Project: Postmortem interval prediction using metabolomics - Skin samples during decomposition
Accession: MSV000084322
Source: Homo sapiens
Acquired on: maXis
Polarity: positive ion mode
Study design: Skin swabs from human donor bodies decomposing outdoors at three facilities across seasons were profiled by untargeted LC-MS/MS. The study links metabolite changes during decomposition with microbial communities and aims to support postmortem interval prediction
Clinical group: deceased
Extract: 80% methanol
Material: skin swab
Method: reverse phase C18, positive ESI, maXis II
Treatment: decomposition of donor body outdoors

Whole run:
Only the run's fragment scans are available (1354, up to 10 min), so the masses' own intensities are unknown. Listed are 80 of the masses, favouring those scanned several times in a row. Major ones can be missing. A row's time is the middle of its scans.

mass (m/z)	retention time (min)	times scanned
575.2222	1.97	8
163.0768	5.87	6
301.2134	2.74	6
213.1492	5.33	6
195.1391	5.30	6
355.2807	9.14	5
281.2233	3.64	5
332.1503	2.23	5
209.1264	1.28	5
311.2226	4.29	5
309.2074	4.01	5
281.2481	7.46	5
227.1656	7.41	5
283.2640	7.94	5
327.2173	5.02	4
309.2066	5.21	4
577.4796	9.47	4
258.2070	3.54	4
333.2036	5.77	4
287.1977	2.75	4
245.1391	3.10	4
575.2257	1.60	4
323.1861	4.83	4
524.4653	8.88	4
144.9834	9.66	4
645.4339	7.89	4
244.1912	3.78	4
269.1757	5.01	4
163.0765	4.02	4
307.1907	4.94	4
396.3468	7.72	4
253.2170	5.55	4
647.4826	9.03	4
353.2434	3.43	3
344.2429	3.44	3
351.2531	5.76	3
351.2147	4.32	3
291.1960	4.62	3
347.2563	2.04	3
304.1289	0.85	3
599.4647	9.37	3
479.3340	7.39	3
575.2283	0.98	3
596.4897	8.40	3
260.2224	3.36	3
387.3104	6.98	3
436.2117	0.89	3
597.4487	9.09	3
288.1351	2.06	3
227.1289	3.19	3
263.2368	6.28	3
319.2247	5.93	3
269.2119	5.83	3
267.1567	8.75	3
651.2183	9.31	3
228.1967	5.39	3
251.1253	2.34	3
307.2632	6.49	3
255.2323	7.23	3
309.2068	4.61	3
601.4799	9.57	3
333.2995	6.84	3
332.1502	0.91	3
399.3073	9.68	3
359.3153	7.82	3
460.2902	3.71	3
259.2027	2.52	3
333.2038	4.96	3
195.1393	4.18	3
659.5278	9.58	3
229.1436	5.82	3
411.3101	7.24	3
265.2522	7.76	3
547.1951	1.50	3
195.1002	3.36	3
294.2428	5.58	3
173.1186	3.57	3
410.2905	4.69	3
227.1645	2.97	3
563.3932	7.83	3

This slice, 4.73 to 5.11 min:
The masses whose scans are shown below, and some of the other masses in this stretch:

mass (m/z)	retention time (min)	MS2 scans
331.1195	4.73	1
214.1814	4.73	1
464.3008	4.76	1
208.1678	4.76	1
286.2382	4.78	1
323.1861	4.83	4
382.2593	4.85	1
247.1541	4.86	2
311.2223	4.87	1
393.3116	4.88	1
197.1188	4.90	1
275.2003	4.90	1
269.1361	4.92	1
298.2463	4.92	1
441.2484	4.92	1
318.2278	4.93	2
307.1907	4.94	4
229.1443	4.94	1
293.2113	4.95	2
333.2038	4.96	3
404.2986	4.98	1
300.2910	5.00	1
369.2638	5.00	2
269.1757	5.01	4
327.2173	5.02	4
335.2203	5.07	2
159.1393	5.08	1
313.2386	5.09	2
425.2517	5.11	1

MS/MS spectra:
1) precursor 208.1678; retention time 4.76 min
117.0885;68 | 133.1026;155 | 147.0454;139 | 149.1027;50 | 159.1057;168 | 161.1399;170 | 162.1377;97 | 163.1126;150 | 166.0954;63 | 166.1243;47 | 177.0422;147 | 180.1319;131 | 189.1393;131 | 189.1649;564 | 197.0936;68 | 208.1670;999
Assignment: Tentative composition C11H23NNaO+. This ion alone may not settle the call.

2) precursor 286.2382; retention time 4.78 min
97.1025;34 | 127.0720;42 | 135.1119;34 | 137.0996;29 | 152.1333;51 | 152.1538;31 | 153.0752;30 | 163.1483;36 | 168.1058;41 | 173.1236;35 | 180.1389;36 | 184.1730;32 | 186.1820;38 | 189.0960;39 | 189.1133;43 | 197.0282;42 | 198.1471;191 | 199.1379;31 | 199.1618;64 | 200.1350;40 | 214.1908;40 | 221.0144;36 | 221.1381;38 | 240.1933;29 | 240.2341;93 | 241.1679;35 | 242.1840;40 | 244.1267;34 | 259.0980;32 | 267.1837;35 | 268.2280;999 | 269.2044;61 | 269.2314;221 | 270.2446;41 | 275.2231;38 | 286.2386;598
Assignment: C16H32NO3+; most likely C16H31NO3 as [M+H]+. No structure assigned.
Peaks:
m/z 286.2386 precursor
m/z 268.2280 C16H30NO2+ (H2O lost)
m/z 240.2341 C15H30NO+ (CH2O2 lost)
m/z 198.1471 C11H20NO2+ (C5H12O lost)

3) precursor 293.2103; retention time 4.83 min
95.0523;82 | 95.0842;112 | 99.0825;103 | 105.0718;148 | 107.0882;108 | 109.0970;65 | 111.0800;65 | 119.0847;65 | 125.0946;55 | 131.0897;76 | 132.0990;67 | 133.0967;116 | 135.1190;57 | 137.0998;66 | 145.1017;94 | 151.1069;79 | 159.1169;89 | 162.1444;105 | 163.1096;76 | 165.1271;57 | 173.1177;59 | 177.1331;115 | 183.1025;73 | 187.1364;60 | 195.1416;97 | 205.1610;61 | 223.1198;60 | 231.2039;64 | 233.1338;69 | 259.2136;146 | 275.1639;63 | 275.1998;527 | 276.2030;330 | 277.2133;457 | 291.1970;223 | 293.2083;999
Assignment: Tentative composition C18H29O3+.

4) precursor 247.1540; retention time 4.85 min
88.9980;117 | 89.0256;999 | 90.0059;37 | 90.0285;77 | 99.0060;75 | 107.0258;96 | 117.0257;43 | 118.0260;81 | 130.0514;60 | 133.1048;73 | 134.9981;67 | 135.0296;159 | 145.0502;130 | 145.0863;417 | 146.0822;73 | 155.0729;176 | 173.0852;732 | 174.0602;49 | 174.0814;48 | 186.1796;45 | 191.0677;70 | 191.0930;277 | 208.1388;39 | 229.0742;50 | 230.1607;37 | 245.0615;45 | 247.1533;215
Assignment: Composition C12H23O5+; not identified further. A better scan would help confirm this. Some main peaks are unassigned, so the spectrum may be mixed.

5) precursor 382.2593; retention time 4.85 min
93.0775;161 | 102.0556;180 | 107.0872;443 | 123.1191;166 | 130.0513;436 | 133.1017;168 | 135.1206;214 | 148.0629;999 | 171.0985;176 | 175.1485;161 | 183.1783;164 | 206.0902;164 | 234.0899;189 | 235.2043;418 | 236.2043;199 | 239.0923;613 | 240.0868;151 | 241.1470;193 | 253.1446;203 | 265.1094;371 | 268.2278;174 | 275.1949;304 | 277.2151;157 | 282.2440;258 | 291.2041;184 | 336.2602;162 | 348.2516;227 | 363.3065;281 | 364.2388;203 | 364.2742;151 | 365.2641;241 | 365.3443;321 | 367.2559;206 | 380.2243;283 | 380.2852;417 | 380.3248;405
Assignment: Losses from the precursor: C6H10O4 to 236.2043. Fragments with one fitting formula: 133.1017 C10H13+, 107.0872 C8H11+, 102.0556 C4H8NO2+.

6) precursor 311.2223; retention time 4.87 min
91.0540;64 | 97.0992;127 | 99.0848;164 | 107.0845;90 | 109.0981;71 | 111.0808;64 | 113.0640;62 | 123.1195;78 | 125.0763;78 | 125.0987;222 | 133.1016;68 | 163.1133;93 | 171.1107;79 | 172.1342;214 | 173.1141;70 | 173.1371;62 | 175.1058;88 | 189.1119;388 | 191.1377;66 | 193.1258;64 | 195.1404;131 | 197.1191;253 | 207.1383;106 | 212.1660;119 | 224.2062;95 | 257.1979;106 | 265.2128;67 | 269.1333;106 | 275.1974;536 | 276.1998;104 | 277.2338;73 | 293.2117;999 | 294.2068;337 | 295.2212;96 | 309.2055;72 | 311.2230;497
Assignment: Tentative composition C18H31O4+.

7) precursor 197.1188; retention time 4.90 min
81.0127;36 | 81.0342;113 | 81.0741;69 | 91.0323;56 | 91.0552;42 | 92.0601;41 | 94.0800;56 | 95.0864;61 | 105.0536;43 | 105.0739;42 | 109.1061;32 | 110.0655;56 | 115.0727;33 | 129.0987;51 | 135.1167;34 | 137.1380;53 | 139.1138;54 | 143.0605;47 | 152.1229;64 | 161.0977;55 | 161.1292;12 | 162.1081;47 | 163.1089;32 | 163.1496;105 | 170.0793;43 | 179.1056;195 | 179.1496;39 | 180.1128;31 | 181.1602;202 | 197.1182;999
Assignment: Tentative composition C11H17O3+. A better scan would help confirm this.

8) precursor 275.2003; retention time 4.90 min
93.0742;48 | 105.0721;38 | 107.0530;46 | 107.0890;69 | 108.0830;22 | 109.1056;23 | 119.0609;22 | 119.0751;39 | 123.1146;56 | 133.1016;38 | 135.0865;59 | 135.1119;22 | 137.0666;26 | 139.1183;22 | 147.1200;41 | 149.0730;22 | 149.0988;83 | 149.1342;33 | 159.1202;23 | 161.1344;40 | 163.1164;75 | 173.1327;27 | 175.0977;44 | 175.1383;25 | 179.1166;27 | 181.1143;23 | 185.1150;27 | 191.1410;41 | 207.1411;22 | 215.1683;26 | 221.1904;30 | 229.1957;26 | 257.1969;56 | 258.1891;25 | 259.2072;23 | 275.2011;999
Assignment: Tentative composition C18H27O2+. A better scan would help confirm this.

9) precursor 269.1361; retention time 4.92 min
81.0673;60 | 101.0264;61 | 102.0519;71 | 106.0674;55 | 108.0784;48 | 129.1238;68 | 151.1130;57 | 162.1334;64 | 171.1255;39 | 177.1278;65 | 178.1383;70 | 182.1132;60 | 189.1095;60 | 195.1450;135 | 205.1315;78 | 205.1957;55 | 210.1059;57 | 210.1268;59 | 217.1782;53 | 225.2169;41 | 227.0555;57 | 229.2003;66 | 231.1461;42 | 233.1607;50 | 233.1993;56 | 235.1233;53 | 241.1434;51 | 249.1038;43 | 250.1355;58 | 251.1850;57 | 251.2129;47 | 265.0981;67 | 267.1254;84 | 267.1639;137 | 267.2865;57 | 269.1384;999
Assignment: Losses from the precursor: CO to 241.1434, HCl to 233.1607.

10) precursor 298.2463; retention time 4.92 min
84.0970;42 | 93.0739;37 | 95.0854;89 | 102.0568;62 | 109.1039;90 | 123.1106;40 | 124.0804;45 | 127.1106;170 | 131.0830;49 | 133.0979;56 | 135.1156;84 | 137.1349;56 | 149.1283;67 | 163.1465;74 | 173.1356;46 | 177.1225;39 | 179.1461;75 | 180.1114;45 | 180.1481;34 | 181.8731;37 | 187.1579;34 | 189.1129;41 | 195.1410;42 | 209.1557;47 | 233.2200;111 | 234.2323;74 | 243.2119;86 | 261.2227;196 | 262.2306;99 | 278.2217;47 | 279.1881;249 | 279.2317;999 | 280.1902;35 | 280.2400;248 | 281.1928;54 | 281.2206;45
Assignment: Tentative composition C18H33O3+. The selected precursor is its M+1 isotope peak.

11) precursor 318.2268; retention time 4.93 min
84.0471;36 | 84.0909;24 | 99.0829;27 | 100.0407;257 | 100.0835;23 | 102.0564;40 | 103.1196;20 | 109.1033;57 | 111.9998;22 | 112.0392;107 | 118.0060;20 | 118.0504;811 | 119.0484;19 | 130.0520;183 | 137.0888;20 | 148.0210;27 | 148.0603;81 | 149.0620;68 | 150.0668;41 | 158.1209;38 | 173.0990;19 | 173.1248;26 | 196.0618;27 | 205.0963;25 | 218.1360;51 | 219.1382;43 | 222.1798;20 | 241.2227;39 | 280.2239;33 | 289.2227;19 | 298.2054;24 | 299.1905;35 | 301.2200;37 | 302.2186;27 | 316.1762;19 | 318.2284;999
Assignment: Candidate ion formulas, none certain: C16H32NO5+ 0.57. Under C16H32NO5+: peaks explained: 219.1382 C14H19O2+, 148.0603 C5H10NO4+, 118.0504 C4H8NO3+, 112.0392 C5H6NO2+, 102.0564 C4H8NO2+, 100.0407 C4H6NO2+.

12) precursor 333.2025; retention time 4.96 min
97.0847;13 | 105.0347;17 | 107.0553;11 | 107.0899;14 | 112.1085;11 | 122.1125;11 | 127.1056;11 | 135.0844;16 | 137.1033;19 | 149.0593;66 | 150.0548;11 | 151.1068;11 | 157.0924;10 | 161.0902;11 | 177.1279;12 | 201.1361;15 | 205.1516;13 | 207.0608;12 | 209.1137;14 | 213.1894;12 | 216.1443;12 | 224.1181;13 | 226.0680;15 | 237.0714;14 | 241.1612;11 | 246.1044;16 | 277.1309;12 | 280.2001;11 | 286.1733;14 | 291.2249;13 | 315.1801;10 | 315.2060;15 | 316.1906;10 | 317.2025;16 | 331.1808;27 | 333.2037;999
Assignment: Tentative composition C20H29O4+. A better scan would help confirm this.

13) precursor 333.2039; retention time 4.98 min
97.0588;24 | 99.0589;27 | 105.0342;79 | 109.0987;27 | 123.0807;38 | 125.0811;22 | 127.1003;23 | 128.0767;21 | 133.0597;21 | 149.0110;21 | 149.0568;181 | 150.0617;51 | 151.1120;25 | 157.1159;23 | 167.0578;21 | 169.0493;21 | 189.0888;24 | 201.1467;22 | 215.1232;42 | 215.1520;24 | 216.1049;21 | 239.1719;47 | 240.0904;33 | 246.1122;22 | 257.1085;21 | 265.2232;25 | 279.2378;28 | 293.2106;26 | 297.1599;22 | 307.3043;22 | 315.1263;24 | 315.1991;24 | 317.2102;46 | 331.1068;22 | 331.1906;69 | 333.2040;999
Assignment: Tentative composition C20H29O4+. A better scan would help confirm this.

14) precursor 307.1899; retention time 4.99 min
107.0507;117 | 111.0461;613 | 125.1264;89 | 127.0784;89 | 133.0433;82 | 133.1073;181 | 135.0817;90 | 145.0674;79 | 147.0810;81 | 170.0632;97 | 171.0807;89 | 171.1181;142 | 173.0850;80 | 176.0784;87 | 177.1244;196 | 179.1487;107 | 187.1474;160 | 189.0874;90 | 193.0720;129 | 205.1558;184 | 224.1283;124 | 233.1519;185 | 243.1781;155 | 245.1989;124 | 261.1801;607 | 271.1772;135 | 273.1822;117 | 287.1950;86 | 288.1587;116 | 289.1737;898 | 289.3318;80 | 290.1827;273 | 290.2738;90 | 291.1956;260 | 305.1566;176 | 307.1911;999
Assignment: Tentative composition C18H27O4+. A better scan would help confirm this. Some main peaks are unassigned, so the spectrum may be mixed.

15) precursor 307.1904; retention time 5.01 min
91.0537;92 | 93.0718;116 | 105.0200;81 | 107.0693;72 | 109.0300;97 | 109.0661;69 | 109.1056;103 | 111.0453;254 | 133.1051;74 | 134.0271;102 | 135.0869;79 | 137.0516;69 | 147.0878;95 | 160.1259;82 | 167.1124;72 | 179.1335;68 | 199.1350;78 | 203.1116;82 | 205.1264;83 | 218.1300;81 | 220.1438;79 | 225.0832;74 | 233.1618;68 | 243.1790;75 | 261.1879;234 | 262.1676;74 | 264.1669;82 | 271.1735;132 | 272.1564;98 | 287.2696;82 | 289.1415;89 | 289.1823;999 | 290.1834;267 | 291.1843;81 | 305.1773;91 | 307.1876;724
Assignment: Tentative composition C18H27O4+.
Peaks:
m/z 307.1876 precursor
m/z 289.1823 C18H25O3+ (H2O lost)
m/z 261.1879 C17H25O2+ (CH2O2 lost)
m/z 199.1350 C11H19O3+
m/z 111.0453 C6H7O2+
m/z 109.0661 C7H9O+
m/z 109.0300 C6H5O2+
m/z 107.0693 C4H11O3+
m/z 105.0200 C3H5O4+
m/z 91.0537 C7H7+

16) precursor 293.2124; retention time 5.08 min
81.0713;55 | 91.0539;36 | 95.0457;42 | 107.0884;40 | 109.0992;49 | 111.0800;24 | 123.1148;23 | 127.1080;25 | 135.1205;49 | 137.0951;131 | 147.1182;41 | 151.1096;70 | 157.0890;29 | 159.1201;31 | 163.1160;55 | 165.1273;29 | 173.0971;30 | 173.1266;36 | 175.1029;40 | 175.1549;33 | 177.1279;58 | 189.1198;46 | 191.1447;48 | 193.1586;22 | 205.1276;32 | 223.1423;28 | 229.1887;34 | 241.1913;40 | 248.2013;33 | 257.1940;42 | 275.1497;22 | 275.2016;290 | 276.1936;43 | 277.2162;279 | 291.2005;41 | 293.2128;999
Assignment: Tentative composition C18H29O3+.

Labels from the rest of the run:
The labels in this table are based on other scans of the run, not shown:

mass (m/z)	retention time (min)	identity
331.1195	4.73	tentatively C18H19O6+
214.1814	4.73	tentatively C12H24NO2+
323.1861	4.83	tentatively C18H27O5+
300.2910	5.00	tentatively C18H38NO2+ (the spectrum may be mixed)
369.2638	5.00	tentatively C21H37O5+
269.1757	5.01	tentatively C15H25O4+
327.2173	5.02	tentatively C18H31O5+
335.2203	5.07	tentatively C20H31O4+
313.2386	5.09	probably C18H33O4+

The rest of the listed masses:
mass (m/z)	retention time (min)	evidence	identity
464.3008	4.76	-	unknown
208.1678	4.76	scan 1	tentatively C11H23NNaO+
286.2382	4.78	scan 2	probably C16H31NO3 [M+H]+
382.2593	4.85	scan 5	unknown
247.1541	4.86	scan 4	probably C12H23O5+ (the spectrum may be mixed)
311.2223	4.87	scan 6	tentatively C18H31O4+
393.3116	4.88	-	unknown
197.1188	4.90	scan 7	tentatively C11H17O3+
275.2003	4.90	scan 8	tentatively C18H27O2+
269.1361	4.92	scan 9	unknown
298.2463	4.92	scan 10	perhaps an isotope peak of C18H33O3+
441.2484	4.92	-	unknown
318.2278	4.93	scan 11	unknown
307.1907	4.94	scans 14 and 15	tentatively C18H27O4+ (the spectrum may be mixed)
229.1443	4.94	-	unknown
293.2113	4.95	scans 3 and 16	tentatively C18H29O3+
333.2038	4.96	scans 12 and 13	tentatively C20H29O4+
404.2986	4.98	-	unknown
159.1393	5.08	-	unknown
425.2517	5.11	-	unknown